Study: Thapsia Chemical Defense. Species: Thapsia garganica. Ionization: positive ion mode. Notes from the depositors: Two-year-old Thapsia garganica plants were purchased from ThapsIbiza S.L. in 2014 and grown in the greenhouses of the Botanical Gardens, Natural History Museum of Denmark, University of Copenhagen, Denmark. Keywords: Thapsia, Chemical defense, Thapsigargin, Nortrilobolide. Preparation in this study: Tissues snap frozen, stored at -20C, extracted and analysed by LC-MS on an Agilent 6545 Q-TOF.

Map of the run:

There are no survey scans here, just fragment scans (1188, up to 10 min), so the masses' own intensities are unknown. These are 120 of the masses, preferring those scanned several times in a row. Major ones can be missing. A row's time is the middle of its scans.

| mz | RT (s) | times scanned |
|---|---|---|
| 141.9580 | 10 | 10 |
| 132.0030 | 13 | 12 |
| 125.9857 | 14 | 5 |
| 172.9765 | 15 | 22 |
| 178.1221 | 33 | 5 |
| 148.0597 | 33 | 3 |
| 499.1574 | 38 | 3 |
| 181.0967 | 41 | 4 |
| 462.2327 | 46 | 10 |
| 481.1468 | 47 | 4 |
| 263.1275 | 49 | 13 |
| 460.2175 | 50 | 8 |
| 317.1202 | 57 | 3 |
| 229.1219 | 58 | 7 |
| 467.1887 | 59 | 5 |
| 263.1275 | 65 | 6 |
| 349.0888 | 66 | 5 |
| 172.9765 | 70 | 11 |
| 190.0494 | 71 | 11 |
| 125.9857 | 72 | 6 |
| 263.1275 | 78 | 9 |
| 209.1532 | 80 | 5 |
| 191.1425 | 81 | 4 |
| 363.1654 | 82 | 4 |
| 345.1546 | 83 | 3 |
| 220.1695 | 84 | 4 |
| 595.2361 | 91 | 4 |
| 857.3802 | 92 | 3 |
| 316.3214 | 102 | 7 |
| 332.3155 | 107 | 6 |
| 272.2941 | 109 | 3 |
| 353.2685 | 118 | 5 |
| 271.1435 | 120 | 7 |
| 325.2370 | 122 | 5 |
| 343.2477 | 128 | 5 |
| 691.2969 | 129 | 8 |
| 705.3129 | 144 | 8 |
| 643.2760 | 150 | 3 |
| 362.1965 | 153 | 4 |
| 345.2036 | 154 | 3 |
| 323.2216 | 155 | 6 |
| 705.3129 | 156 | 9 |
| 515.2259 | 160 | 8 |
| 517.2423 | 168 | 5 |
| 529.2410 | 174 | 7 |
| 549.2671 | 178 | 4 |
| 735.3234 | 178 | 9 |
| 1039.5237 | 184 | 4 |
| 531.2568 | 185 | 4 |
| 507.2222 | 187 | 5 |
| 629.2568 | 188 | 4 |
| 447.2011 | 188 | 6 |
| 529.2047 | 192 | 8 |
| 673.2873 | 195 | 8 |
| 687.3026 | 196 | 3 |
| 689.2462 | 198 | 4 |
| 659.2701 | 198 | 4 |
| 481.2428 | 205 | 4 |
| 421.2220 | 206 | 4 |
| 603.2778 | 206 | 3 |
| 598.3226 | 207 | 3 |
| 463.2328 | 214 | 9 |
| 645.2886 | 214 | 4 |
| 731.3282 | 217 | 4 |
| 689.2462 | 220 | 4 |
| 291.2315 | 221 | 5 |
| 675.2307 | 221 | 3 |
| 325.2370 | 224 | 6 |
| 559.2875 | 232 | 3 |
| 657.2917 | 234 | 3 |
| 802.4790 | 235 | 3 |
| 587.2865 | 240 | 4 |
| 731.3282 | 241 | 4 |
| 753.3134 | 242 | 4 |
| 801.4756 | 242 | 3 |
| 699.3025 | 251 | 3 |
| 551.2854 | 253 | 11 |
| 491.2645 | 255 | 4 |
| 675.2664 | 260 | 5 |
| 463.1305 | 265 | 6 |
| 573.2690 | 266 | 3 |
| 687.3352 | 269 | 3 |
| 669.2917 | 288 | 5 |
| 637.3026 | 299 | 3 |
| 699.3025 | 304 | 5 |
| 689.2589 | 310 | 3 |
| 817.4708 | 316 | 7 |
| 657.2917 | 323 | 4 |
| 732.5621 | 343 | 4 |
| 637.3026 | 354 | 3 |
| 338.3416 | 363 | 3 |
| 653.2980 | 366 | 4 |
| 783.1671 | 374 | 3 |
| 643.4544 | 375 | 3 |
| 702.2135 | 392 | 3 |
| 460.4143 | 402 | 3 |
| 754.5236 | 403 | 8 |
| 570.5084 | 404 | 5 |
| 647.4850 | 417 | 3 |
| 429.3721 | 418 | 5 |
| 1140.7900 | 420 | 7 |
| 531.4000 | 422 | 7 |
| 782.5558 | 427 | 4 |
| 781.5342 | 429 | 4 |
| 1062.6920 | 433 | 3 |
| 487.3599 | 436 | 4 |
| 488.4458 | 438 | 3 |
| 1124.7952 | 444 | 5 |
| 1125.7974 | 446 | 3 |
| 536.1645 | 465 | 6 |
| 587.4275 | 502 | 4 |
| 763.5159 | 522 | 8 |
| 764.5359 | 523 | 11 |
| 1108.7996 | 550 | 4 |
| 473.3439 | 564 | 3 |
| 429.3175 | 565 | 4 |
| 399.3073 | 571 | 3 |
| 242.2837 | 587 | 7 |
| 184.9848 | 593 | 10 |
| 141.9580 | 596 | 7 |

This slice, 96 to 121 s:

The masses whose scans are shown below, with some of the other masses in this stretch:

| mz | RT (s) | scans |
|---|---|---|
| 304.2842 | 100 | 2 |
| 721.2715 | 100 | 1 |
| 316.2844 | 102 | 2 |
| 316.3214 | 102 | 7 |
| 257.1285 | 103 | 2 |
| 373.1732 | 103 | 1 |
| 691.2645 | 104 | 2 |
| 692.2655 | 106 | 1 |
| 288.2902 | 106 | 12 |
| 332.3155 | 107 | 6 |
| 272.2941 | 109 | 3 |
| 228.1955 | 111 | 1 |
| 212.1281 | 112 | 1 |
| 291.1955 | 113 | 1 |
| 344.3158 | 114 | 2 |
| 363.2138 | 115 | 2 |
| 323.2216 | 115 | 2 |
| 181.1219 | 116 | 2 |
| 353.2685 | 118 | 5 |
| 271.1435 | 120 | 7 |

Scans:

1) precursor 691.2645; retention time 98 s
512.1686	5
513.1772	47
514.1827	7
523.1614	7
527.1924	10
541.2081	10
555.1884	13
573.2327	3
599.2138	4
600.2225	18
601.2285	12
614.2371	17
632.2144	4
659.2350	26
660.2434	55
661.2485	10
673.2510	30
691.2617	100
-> Losses from the precursor: H2O to 673.2510, CH4O to 659.2350. Ranked ion formulas (unconfirmed): C38H40N2NaO9+ 0.30; C40H39N2O9+ 0.25. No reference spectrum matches.

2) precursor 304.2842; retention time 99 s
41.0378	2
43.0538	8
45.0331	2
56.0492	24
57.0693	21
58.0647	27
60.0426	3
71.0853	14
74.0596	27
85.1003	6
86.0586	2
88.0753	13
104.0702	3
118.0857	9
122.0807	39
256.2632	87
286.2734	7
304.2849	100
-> Peaks explained: 256.2632 C16H34NO+, 122.0807 C4H12NO3+, 58.0647 C3H8N+. Tentatively N,N-bis(2-hydroxyethyl)tridecan-1-amine oxide, CCCCCCCCCCCCC[N+]([O-])(CCO)CCO or a related isomer (C17H37NO3, [M+H]+).

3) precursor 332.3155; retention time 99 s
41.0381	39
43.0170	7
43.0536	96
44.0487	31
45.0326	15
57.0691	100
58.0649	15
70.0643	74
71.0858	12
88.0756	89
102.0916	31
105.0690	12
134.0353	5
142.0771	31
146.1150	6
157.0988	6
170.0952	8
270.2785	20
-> Assigned ions: 88.0756 C4H10NO+, 70.0643 C4H8N+, 57.0691 C4H9+, 43.0536 C3H7+. Ion formula C19H42NO3+; adduct and structure open. Class: Organonitrogen compounds.

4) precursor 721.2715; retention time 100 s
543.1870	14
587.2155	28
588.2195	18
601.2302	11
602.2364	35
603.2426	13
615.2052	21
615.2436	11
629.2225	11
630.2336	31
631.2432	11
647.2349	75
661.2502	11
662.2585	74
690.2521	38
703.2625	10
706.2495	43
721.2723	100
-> Losses from the precursor: H2O to 703.2625, C2H4O2 to 661.2502. Ranked ion formulas (unconfirmed): C36H41N4O12+ 0.12. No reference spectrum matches.

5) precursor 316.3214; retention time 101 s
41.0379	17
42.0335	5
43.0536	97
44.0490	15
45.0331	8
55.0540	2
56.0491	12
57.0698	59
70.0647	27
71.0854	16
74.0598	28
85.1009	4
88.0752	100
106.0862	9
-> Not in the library, but it fragments like 2,2'-(Tetradecylimino)diethanol (CCCCCCCCCCCCCCN(CCO)CCO) offset by +14.0157 = +CH2. (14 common, 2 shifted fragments) That gives C19H41NO2 ([M+H]+). Most simply one more CH2 (methylated form or homolog), position undetermined.

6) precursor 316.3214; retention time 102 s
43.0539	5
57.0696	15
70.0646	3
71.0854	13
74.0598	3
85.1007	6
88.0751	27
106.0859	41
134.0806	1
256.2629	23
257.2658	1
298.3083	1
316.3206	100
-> Fragment formulas: 256.2629 C16H34NO+, 106.0859 C4H12NO2+, 88.0751 C4H10NO+. Ion C19H42NO2+, likely [M+H]+ of C19H41NO2; structure open. Class: Organonitrogen compounds.

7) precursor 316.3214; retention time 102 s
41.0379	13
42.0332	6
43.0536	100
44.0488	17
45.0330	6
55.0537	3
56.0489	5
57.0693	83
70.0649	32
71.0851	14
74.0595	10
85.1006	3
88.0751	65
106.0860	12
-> Ion C19H42NO2+, likely [M+H]+ of C19H41NO2; structure open. Class: Organonitrogen compounds.
Chance of each structure for C19H41NO2 [M+H]+: 2-[2-hydroxyethyl(pentadecyl)amino]ethanol, CCCCCCCCCCCCCCCN(CCO)CCO 44%; 2-[2-hydroxyethyl(13-methyltetradecyl)amino]ethanol, CC(C)CCCCCCCCCCCCN(CCO)CCO 4%; other 52%

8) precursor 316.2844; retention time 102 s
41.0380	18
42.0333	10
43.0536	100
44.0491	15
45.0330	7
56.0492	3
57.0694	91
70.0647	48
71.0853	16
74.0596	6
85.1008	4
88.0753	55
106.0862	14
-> Assigned product ions: 88.0753 C4H10NO+, 57.0694 C4H9+, 43.0536 C3H7+. Ion C18H38NO3+, likely [M+H]+ of C18H37NO3; structure open.

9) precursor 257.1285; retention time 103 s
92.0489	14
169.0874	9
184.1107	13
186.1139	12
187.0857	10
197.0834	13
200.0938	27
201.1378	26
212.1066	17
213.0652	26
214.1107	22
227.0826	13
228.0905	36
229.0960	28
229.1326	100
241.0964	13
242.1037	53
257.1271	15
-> Fragment formulas: 229.1326 C14H17N2O+, 229.0960 C13H13N2O2+, 213.0652 C12H9N2O2+, 201.1378 C13H17N2+. Ion formula C15H17N2O2+; adduct and structure open.

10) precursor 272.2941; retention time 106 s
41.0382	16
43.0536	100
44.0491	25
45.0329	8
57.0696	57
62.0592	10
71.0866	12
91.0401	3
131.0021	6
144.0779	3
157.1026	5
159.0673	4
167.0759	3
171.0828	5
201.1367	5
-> Assigned ions: 57.0696 C4H9+, 44.0491 C2H6N+, 43.0536 C3H7+, 41.0382 C3H5+. Ion C17H38NO+, likely [M+H]+ of C17H37NO; structure open.
Chance of each structure for C17H37NO [M+H]+: CCCCCCCCCCCCCC(C)NCCO (in silico) 10%; other 90%

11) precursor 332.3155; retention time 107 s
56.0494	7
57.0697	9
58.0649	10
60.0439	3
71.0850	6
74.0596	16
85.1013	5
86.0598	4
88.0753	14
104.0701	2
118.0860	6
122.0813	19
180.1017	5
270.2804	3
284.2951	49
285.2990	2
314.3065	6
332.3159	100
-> Fragment formulas: 284.2951 C18H38NO+, 122.0813 C4H12NO3+, 74.0596 C3H8NO+. Ion formula probably C19H42NO3+.
Chance of each structure for C19H42NO3 [M]+: CCCCCCCCCCCCCCC[N+](O)(CCO)CCO (in silico) 14%; other 86%

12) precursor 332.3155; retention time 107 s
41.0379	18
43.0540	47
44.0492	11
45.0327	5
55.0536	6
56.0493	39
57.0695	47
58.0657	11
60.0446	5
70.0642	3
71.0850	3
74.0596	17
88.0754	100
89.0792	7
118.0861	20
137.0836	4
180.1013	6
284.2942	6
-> Ion C19H42NO3+, likely [M+H]+ of C19H41NO3; structure open.
Chance of each structure for C19H41NO3 [M+H]+: CCCCCCCCCCCCCCC[N+]([O-])(CCO)CCO (in silico) 16%; other 84%

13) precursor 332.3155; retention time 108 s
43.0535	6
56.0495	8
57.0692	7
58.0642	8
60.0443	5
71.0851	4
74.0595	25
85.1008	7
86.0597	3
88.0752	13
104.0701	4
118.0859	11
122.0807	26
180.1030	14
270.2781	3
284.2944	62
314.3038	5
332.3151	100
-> Ion formula C19H42NO3+; adduct and structure open.
Chance of each structure for C19H42NO3 [M]+: CCCCCCCCCCCCCCC[N+](O)(CCO)CCO (in silico) 14%; other 86%

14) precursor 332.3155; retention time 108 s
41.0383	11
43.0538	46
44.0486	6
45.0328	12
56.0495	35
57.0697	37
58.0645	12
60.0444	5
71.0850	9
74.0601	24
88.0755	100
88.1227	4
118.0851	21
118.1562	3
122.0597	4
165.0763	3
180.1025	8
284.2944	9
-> Ion C19H42NO3+, likely [M+H]+ of C19H41NO3; structure open.
Chance of each structure for C19H41NO3 [M+H]+: CCCCCCCCCCCCCCC[N+]([O-])(CCO)CCO (in silico) 16%; other 84%

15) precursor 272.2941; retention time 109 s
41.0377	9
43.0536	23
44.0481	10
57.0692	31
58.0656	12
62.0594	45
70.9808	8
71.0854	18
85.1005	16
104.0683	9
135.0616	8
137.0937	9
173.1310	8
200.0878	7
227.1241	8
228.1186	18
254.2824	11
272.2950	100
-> Ion formula C17H38NO+; adduct and structure open.

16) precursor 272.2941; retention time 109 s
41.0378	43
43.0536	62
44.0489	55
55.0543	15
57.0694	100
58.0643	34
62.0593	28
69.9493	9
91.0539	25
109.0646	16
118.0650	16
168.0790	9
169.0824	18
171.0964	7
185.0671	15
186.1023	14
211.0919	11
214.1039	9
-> Ion C17H38NO+, likely [M+H]+ of C17H37NO; structure open.
Chance of each structure for C17H37NO [M+H]+: 2-[heptyl(octyl)amino]ethanol, CCCCCCCCN(CCO)CCCCCCC 21%; other 79%

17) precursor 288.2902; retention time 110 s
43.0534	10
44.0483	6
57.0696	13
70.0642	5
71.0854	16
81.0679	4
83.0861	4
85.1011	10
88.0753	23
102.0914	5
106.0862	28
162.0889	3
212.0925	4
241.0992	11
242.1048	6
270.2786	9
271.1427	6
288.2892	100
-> Assigned ions: 106.0862 C4H12NO2+, 88.0753 C4H10NO+, 71.0854 C5H11+, 57.0696 C4H9+. Ion formula C17H38NO2+; adduct and structure open.
Chance of each structure for C17H34O2 [M+NH4]+: Methyl hexadecanoate, CCCCCCCCCCCCCCCC(=O)OC 12%; FA 17:0, CCCCCCCCCCCCCCCCC(=O)O 8%; other 80%

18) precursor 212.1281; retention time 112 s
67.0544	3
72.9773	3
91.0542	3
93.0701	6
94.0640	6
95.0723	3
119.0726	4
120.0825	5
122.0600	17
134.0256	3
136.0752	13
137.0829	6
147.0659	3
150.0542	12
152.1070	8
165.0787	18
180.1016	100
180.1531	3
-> Ion C11H18NO3+, likely [M+H]+ of C11H17NO3; structure open.

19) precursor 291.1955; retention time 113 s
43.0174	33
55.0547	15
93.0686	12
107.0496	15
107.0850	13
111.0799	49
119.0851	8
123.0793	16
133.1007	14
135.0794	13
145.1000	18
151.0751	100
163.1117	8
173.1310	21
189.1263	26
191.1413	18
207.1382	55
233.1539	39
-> Fragments: 233.1539 C15H21O2+, 207.1382 C13H19O2+, 151.0751 C9H11O2+, 111.0799 C7H11O+. Ion formula C18H27O3+; adduct and structure open.

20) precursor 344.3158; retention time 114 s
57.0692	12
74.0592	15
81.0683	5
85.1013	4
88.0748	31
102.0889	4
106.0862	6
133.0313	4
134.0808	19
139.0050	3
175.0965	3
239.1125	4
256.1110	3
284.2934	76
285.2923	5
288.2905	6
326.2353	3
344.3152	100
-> Ion C20H42NO3+, likely [M+H]+ of C20H41NO3; structure open.

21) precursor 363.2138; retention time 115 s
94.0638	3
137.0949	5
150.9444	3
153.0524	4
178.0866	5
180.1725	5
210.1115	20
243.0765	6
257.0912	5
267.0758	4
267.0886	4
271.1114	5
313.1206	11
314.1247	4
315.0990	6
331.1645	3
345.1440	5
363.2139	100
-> Ion formula probably C19H32NaO5+. Another ion of the same compound would help confirm this.

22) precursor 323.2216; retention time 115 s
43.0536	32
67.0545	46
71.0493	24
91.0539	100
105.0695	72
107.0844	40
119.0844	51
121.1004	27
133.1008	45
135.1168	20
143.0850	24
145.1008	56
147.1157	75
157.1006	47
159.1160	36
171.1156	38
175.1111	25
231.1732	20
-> A weak lead: MG 16:4, C19H30O4, [M+H]+.

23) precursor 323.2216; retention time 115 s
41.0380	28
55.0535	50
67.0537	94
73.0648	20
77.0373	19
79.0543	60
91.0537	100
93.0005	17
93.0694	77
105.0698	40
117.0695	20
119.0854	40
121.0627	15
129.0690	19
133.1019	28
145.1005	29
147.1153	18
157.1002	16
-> Ion C19H31O4+, likely [M+H]+ of C19H30O4; structure open.

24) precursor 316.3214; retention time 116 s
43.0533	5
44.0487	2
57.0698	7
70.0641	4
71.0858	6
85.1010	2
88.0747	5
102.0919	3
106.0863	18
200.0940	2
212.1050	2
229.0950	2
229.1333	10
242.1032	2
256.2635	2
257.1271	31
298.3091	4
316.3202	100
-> Losses from the precursor: H2O to 298.3091. Assigned ions: 106.0863 C4H12NO2+, 57.0698 C4H9+. Ion C19H42NO2+, likely [M+H]+ of C19H41NO2; structure open.
Chance of each structure: 2-[2-hydroxyethyl(pentadecyl)amino]ethanol, CCCCCCCCCCCCCCCN(CCO)CCO as [M+H]+ 16%; FA 19:0, CCCCCCCCCCCCCCCCCCC(=O)O as [M+NH4]+ 3%; other 81%

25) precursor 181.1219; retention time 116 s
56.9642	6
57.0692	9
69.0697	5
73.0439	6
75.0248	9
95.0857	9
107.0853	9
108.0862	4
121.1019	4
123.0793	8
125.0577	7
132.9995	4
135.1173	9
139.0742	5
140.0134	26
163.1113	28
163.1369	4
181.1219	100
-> Ion formula C11H17O2+; adduct and structure open.
Chance of each structure for C11H16O2 [M+H]+: Dihydroactinidiolide, CC1(C)CCCC2(C)OC(=O)C=C12 26%; 4,8-dimethyl-4a,5,6,7,8,8a-hexahydroisochromen-1-one, CC1=COC(=O)C2C(C)CCCC12 4%; 7,7-dimethyl-1-oxaspiro[4.5]dec-2-en-4-one, CC1(C)CCCC2(C1)OC=CC2=O 4%; other 66%

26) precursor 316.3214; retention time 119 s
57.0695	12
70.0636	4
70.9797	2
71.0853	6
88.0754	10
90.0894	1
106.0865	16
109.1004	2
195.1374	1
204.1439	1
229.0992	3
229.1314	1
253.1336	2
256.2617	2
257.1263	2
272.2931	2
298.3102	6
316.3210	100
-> Ion formula C19H42NO2+; adduct and structure open.

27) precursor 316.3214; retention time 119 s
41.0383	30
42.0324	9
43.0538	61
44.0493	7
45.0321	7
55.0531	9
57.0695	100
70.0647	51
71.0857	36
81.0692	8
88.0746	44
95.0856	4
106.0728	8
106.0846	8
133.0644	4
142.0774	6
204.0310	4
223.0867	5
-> Ion C19H42NO2+, likely [M+H]+ of C19H41NO2; structure open. Class: Organonitrogen compounds.
Chance of each structure for C19H41NO2 [M+H]+: 2-[2-hydroxyethyl(pentadecyl)amino]ethanol, CCCCCCCCCCCCCCCN(CCO)CCO 44%; 2-[2-hydroxyethyl(13-methyltetradecyl)amino]ethanol, CC(C)CCCCCCCCCCCCN(CCO)CCO 4%; other 52%

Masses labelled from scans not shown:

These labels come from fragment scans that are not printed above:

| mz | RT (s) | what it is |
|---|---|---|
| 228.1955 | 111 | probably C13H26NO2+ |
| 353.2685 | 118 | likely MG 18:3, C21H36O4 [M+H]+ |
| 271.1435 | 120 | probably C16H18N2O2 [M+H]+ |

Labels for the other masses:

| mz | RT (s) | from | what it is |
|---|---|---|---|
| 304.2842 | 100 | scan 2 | tentatively N,N-bis(2-hydroxyethyl)tridecan-1-amine oxide or an isomer, C17H37NO3 [M+H]+, usually a lab contaminant |
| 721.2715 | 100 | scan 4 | unlabelled |
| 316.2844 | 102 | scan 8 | probably C18H37NO3 [M+H]+ |
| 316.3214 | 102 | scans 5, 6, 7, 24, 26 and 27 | probably C19H41NO2 [M+H]+ |
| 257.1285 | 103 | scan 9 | C15H17N2O2+ |
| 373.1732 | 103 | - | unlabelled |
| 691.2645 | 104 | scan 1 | unlabelled |
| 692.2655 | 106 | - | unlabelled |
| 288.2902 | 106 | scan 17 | C17H38NO2+ |
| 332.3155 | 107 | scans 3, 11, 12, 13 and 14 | probably C19H41NO3 [M+H]+ |
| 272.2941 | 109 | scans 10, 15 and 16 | probably C17H37NO [M+H]+ |
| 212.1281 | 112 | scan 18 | probably C11H17NO3 [M+H]+ |
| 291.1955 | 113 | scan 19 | C18H27O3+ |
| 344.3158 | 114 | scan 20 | probably C20H41NO3 [M+H]+ |
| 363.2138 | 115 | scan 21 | tentatively C19H32NaO5+ |
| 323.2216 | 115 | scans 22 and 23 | tentatively MG 16:4, C19H30O4 [M+H]+ |
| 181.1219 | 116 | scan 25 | C11H17O2+ |